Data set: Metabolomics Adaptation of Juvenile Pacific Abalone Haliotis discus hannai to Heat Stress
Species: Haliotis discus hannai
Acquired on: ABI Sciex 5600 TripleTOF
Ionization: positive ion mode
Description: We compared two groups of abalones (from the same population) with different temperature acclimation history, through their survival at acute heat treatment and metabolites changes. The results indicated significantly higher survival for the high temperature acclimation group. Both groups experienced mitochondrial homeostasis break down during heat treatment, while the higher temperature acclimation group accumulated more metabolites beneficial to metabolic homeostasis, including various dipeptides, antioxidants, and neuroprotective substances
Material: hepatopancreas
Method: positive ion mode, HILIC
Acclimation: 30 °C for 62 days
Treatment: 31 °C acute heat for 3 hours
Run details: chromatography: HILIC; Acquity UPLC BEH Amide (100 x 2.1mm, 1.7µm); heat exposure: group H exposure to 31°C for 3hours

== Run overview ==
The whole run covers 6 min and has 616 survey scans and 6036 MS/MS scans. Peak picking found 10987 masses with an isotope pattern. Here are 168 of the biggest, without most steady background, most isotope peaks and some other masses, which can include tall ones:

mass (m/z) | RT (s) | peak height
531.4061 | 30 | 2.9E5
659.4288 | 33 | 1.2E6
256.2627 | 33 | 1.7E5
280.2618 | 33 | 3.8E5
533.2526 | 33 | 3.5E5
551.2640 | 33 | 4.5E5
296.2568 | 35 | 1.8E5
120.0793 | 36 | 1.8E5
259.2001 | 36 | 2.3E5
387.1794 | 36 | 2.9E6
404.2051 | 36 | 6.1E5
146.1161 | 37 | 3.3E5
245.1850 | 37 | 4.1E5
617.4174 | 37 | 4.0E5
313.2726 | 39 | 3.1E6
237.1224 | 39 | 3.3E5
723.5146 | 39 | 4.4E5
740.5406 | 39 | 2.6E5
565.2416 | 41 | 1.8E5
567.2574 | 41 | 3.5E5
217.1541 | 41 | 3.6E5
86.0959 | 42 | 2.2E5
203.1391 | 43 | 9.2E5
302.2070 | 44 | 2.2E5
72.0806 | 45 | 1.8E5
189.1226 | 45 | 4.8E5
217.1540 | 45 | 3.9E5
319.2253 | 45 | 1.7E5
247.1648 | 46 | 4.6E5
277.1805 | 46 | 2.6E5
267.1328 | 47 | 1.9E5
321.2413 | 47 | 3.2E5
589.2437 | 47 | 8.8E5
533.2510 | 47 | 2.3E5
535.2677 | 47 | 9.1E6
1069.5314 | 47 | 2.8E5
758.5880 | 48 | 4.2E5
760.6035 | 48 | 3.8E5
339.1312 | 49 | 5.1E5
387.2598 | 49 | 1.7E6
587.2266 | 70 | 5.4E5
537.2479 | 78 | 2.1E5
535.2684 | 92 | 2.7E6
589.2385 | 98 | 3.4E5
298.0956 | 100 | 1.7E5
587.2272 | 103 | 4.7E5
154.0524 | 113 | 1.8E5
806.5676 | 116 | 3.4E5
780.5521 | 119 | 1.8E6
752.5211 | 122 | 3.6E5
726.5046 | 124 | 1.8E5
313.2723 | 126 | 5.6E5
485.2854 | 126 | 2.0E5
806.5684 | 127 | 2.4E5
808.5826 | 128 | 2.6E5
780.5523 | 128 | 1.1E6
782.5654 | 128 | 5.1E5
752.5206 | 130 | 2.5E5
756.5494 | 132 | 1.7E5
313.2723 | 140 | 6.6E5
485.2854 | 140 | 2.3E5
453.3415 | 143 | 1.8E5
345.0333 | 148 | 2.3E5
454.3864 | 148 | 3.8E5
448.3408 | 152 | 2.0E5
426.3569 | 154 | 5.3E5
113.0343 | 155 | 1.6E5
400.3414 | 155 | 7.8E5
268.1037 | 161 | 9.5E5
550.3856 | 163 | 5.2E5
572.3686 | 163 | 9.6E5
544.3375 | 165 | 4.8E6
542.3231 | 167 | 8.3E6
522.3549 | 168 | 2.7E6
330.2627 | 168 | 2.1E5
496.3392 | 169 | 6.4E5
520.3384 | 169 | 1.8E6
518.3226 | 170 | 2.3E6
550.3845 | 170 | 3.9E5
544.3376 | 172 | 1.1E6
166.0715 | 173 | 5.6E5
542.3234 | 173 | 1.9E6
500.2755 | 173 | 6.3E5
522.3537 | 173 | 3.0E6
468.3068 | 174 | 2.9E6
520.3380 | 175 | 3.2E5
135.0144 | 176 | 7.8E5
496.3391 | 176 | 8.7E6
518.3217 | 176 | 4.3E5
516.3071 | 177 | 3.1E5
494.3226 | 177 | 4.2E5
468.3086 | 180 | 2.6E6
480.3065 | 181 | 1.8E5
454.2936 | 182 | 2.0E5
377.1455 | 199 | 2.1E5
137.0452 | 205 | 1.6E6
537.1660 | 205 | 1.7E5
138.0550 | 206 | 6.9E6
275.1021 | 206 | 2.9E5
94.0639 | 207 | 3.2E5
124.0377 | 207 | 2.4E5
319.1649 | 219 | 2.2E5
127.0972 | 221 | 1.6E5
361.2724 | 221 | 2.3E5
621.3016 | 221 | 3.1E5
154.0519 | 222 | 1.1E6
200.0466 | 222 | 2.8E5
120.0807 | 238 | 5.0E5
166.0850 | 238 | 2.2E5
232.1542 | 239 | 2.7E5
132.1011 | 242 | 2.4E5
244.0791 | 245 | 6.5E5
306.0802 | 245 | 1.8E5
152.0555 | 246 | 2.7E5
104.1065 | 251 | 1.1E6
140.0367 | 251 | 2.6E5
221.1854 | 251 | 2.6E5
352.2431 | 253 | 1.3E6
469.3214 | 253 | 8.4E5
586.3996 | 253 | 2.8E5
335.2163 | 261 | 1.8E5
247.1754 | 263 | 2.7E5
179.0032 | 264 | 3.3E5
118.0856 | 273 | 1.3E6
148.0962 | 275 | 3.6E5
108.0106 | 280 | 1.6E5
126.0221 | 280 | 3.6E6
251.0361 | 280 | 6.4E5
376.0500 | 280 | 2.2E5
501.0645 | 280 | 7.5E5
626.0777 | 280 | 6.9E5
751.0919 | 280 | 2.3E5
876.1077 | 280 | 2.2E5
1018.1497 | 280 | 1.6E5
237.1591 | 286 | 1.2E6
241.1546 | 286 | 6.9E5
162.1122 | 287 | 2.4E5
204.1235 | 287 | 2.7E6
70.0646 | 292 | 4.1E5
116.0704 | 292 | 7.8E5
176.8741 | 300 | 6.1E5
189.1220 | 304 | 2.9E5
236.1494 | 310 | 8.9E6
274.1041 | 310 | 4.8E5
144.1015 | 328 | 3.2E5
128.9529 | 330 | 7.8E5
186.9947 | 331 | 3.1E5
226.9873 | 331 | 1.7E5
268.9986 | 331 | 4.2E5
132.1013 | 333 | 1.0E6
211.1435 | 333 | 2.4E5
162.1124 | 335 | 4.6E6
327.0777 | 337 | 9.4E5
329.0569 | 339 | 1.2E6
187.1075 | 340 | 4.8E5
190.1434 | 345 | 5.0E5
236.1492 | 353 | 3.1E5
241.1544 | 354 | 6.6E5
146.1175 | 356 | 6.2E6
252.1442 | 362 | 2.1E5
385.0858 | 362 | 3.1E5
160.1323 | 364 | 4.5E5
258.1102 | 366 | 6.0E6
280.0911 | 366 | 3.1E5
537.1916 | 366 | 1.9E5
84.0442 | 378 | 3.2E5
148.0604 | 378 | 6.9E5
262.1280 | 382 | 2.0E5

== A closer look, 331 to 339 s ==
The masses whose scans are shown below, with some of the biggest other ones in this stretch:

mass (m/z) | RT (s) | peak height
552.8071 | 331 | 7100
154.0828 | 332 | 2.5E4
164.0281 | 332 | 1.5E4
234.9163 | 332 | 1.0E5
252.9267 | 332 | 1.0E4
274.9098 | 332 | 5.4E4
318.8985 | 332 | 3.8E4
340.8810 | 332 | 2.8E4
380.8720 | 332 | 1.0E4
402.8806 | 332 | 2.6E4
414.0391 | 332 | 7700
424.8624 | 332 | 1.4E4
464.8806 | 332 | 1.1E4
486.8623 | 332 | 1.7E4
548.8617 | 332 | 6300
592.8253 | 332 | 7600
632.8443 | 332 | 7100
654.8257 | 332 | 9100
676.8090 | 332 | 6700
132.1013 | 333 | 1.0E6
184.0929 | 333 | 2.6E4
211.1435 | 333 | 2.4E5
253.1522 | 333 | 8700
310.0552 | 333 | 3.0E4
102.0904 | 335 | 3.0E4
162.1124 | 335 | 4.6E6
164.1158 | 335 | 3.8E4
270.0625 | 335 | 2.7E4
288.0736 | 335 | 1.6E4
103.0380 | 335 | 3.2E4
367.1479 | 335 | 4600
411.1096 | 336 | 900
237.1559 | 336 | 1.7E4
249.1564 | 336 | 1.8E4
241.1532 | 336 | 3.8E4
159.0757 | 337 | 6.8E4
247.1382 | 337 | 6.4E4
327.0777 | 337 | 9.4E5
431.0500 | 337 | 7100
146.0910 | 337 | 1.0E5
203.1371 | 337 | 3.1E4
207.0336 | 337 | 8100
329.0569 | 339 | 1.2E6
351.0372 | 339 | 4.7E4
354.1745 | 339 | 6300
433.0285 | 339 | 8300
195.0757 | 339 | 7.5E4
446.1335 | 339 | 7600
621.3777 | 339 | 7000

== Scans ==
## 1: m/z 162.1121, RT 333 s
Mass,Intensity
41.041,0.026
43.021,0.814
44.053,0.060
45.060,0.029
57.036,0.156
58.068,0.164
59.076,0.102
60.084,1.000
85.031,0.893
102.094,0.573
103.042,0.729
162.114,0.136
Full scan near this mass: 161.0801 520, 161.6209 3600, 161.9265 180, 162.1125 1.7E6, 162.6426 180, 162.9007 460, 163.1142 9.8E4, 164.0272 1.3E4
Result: Best ion formula, uncertain: C7H16NO3+. This ion alone may not settle the call. Much of the strong signal is not assigned to this ion.

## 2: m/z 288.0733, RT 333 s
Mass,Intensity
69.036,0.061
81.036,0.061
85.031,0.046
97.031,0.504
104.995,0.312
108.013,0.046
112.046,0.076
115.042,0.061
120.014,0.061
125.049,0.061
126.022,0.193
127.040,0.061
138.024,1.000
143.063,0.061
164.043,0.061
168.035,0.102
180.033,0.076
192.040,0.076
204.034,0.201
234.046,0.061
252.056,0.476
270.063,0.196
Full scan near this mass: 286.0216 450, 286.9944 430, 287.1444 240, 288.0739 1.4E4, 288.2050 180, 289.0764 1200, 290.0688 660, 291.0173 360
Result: Ion C8H18NO8S+, likely [M+H]+ of C8H17NO8S; structure open. Confidence 0.96. Likely class: Organic sulfonic acids and derivatives.
Possible structures for C8H17NO8S [M+H]+ (probability): O=C(CNCCS(=O)(=O)O)C(O)C(O)C(O)CO: 48%; not listed: 52%
Fragment ions: m/z 108.013 C2H6NO2S+; m/z 126.022 C2H8NO3S+; m/z 127.040 C6H7O3+; m/z 138.024 C3H8NO3S+; m/z 168.035 C4H10NO4S+; m/z 180.033 C5H10NO4S+; m/z 204.034 C7H10NO4S+; m/z 234.046 C8H12NO5S+ loss of 3 H2O; m/z 252.056 C8H14NO6S+ loss of 2 H2O

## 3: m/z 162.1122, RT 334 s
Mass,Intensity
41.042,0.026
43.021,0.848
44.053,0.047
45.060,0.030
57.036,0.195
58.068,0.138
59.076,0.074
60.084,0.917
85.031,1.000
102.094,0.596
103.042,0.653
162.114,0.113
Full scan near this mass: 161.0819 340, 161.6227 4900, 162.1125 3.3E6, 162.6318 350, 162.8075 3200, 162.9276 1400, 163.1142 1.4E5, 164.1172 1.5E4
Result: Best ion formula, uncertain: C7H16NO3+. This ion alone may not settle the call. Much of the strong signal is not assigned to this ion.

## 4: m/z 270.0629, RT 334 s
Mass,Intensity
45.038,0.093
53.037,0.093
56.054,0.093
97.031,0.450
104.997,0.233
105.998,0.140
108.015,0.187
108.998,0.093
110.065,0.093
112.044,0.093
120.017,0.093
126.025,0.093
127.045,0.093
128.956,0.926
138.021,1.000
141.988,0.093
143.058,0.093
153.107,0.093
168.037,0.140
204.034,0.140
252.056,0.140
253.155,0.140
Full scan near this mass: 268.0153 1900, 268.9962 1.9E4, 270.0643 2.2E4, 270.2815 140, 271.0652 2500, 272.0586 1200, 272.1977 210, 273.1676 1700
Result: Comes out with scan 2, and the two masses fit one molecule, C8H17NO8S, as [M+H]+ there and [M+H-H2O]+ here. That would make the ion C8H16NO7S+.

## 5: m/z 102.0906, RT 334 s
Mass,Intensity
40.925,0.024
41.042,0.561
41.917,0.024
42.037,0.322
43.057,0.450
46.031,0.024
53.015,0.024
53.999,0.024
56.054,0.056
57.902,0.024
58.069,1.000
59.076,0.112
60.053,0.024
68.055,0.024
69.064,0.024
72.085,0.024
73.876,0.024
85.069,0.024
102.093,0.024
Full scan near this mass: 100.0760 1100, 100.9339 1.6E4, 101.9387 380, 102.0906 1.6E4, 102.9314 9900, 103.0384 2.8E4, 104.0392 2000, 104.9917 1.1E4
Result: Best ion formula, uncertain: C5H12NO+. The call may need more than this one scan. Much of the strong signal is not assigned to this ion.

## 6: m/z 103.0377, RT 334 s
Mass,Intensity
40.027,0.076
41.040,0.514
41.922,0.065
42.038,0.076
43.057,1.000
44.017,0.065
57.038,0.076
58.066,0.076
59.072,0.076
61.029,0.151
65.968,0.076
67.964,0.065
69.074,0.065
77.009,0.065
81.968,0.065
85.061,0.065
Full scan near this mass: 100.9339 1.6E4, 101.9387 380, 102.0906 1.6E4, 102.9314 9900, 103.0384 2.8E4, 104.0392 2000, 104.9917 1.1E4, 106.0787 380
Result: Small ions: 61.029 C2H5O2+.

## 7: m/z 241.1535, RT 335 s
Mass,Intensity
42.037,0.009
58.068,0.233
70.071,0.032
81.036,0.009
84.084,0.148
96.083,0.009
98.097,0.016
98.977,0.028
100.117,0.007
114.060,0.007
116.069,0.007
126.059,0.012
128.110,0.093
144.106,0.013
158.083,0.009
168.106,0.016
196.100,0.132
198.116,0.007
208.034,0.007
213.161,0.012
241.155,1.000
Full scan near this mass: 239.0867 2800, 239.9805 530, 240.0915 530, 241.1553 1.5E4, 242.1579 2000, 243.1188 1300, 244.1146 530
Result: Ion formula C12H21N2O3+; adduct and structure open. This ion alone may not settle the call.

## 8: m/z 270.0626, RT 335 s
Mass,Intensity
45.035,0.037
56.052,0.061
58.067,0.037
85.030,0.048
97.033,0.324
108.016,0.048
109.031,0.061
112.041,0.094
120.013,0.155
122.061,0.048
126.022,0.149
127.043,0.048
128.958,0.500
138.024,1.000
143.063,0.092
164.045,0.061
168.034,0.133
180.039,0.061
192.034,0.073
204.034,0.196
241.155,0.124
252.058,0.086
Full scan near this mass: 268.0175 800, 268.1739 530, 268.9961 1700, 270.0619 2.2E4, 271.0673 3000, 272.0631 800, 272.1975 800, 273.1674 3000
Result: Appears at about the same time as scan 2, and the two masses fit one molecule, C8H17NO8S, as [M+H]+ there and [M+H-H2O]+ here. The ion is then C8H16NO7S+.
Fragment ions: m/z 85.030 C4H5O2+; m/z 109.031 C6H5O2+; m/z 112.041 C5H6NO2+; m/z 120.013 C3H6NO2S+; m/z 122.061 C7H8NO+; m/z 126.022 C2H8NO3S+; m/z 138.024 C3H8NO3S+; m/z 168.034 C4H10NO4S+; m/z 192.034 C6H10NO4S+ loss of C2H6O3; m/z 204.034 C7H10NO4S+; m/z 252.058 C8H14NO6S+ loss of H2O

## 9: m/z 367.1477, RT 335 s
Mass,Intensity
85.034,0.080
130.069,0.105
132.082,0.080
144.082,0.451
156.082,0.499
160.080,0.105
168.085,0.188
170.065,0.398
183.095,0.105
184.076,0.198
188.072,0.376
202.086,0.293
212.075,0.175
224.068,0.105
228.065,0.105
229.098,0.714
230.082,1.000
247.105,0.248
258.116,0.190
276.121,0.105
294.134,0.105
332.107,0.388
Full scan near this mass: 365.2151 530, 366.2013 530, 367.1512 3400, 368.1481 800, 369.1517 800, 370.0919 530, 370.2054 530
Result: [M+H]+ of C17H22N2O7; probably 1-beta-D-Glucopyranosyl-L-tryptophan, NC(Cc1cn(C2OC(CO)C(O)C(O)C2O)c2ccccc12)C(=O)O or a near isomer. Confidence 0.73.
Fragment ions: m/z 132.082 C9H10N+; m/z 144.082 C10H10N+; m/z 156.082 C11H10N+; m/z 184.076 C12H10NO+; m/z 188.072 C11H10NO2+; m/z 229.098 C13H13N2O2+; m/z 230.082 C13H12NO3+; m/z 258.116 C15H16NO3+; m/z 294.134 C15H20NO5+ loss of C2H3NO2

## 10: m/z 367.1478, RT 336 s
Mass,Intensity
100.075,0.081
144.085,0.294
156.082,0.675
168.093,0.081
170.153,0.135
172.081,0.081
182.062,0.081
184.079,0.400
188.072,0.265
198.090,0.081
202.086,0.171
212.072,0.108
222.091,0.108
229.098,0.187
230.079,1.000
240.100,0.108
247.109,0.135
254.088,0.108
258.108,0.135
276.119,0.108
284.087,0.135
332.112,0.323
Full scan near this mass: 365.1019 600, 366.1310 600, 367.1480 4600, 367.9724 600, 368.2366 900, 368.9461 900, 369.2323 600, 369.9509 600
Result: Best ion formula, uncertain: C17H23N2O7+. Confidence 0.61.
Fragment ions: m/z 100.075 C5H10NO+; m/z 156.082 C11H10N+; m/z 182.062 C12H8NO+; m/z 188.072 C11H10NO2+; m/z 229.098 C13H13N2O2+; m/z 247.109 C13H15N2O3+

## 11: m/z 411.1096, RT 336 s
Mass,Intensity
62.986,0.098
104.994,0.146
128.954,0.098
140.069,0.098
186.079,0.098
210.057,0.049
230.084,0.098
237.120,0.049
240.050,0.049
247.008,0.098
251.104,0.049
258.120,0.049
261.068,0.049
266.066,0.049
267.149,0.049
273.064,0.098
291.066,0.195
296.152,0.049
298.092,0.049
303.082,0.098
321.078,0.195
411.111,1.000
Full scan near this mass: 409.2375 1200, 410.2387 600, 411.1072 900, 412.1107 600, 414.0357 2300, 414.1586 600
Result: No annotation.

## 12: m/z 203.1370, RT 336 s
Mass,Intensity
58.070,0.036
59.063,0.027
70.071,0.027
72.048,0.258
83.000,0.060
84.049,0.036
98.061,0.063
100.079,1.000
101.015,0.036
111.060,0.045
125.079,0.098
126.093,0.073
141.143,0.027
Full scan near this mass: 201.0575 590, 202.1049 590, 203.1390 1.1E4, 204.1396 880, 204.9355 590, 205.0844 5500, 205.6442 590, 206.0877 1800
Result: Best ion formula, uncertain: C9H19N2O3+. The call may need more than this one scan. Much of the strong signal is not assigned to this ion.

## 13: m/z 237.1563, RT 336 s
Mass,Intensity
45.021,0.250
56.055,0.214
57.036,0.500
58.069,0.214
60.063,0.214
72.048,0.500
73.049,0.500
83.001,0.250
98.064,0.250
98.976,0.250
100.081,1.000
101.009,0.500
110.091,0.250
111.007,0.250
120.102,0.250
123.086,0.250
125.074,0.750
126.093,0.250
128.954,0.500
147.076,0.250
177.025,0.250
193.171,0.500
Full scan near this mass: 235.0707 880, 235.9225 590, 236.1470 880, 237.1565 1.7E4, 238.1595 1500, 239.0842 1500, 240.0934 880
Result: Small ions: 147.076 C5H11N2O3+, 120.102 C5H14NO2+.

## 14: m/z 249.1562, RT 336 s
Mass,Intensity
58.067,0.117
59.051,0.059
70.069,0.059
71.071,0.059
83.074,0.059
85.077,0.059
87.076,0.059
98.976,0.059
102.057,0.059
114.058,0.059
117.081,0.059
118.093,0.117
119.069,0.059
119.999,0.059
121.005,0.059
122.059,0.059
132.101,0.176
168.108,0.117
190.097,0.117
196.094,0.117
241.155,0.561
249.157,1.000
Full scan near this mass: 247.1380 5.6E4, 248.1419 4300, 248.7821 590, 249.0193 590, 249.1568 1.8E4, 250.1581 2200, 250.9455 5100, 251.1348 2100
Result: Ion formula C12H22N2NaO2+; adduct and structure open. This ion alone may not settle the call.

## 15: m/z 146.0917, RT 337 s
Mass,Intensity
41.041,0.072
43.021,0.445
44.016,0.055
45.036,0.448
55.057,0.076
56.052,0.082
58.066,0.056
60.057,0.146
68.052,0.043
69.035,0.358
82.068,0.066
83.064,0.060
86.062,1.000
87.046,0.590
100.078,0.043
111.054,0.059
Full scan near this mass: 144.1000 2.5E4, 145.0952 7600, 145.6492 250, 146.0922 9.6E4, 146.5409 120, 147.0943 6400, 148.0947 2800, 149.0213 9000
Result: [M+H]+ of 4-guanidinobutanoic acid (C5H11N3O2); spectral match. C(CNC(=N)N)CC(=O)O Stereochemistry is not determined.
Fragment ions: m/z 69.035 C4H5O+ loss of CH7N3O; m/z 86.062 C4H8NO+ loss of CH4N2O

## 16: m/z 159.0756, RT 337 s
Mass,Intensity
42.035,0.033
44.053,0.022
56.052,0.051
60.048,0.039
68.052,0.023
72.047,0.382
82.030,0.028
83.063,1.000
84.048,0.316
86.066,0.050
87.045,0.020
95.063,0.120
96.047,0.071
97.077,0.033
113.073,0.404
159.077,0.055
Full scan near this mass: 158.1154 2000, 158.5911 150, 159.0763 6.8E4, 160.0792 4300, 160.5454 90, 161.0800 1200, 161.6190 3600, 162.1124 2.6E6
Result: Best ion formula, uncertain: C6H11N2O3+. This ion alone may not settle the call. Much of the strong signal is not assigned to this ion.

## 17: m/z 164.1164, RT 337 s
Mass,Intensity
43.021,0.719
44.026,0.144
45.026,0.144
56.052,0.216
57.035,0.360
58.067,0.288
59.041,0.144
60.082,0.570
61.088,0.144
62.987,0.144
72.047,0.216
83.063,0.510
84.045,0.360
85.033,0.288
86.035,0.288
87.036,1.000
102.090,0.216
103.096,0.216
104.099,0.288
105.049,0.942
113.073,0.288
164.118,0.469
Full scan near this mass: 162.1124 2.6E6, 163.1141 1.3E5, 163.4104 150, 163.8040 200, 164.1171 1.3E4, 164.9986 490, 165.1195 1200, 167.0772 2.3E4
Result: Small ions: 60.082 C3H10N+, 58.067 C3H8N+.

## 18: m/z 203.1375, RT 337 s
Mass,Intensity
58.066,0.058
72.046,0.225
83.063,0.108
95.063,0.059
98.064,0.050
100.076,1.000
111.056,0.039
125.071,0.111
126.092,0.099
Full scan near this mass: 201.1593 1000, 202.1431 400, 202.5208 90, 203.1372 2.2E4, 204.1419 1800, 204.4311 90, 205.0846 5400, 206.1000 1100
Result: [M+H]+ of C9H18N2O3; best candidate, uncertain: N-Acetylisoputreanine, CC(=O)NCCCNCCCC(=O)O. Confidence 0.65.
Possible structures for C9H18N2O3 [M+H]+ (probability): N-Acetylisoputreanine, CC(=O)NCCCNCCCC(=O)O: 65%; not listed: 35%
Fragment ions: m/z 58.066 C3H8N+; m/z 72.046 C3H6NO+; m/z 100.076 C5H10NO+; m/z 125.071 C6H9N2O+; m/z 126.092 C7H12NO+ loss of C2H7NO2

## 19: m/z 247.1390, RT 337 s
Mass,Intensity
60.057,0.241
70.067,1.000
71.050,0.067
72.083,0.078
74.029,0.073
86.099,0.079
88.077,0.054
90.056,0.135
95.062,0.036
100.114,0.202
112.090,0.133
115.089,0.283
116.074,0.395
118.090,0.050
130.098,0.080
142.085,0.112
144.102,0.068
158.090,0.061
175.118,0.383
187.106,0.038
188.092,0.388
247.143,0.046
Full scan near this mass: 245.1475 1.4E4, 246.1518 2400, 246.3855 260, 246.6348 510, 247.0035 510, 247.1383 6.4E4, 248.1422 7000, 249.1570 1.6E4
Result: Ion C9H19N4O4+, likely [M+H]+ of C9H18N4O4; structure open. Confidence 0.88.
Possible structures for C9H18N4O4 [M+H]+ (probability): CC(O)C(=O)NC(CCCNC(=N)N)C(=O)O (in silico): 19%; Octopine, CC(NC(CCCNC(=N)N)C(=O)O)C(=O)O: 4%; not listed: 77%
Fragment ions: m/z 70.067 C4H8N+; m/z 71.050 C4H7O+; m/z 72.083 C4H10N+; m/z 86.099 C5H12N+; m/z 88.077 C4H10NO+; m/z 90.056 C3H8NO2+; m/z 100.114 C6H14N+; m/z 115.089 C5H11N2O+; m/z 130.098 C5H12N3O+; m/z 144.102 C7H14NO2+; m/z 247.143 C9H19N4O4+ (precursor)

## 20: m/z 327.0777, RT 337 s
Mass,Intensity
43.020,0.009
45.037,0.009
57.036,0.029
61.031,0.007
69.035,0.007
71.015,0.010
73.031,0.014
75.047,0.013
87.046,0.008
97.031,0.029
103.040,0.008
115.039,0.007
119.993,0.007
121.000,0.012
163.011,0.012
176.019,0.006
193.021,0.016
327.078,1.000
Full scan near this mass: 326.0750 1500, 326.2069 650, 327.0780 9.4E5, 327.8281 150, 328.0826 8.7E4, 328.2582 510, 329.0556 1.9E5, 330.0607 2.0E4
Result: Small ions: 69.035 C4H5O+, 43.020 C2H3O+.

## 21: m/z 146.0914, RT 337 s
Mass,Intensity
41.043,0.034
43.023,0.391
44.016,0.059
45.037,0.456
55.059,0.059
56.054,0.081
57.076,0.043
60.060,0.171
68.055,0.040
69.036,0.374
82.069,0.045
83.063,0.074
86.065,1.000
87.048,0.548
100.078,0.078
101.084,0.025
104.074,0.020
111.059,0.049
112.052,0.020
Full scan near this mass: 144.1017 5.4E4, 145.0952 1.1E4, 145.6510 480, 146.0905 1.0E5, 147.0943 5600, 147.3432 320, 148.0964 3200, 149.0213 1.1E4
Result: [M+H]+ of C5H11N3O2; best candidate, uncertain: 4-guanidinobutanoic acid, NC(N)=NCCCC(=O)O. Much of the strong signal is not assigned to this ion.

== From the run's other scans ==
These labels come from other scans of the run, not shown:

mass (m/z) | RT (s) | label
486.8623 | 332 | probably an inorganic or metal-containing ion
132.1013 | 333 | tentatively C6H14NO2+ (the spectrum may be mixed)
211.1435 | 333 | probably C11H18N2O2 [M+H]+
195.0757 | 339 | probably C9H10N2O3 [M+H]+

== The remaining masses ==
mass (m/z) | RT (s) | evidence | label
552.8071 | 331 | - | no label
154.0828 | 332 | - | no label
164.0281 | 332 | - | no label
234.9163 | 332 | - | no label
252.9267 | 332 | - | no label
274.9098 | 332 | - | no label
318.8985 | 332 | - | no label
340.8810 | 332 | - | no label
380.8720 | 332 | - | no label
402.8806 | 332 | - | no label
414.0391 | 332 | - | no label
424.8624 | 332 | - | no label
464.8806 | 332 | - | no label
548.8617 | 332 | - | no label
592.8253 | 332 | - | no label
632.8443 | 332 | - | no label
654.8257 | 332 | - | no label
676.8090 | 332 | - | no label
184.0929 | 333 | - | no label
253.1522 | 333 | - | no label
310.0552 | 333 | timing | probably [M+Na]+ of the molecule that gives 288.0736 (C8H17NO8S)
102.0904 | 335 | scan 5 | tentatively C5H12NO+ (the spectrum may be mixed)
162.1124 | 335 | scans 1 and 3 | tentatively C7H16NO3+ (the spectrum may be mixed)
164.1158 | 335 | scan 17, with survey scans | probably an isotope peak of 162.1124
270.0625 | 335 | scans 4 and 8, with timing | probably [M+H-H2O]+ of the molecule that gives 288.0736 (C8H17NO8S)
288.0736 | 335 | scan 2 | probably C8H17NO8S [M+H]+
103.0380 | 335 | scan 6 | no label
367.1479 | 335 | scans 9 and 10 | likely 1-beta-D-Glucopyranosyl-L-tryptophan or an isomer, C17H22N2O7 [M+H]+
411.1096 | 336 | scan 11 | no label
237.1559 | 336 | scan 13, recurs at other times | no label (perhaps background, or a peak's tail)
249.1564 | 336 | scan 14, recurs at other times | probably C12H22N2NaO2+ (perhaps background, or a peak's tail)
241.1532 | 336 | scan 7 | probably C12H21N2O3+
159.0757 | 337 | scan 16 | tentatively C6H11N2O3+ (the spectrum may be mixed)
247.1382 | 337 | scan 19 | probably C9H18N4O4 [M+H]+
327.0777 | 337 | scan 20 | no label
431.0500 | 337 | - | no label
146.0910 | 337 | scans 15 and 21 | putatively 4-guanidinobutanoic acid, C5H11N3O2 [M+H]+
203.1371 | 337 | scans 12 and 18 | tentatively N-Acetylisoputreanine, C9H18N2O3 [M+H]+
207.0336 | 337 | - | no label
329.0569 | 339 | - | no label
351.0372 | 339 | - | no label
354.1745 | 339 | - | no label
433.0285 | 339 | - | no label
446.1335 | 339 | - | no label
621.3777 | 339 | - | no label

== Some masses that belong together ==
- At 335 s, 3 masses probably come from one molecule, C8H17NO8S: 288.0736 [M+H]+, 310.0552 [M+Na]+ and 270.0625 [M+H-H2O]+.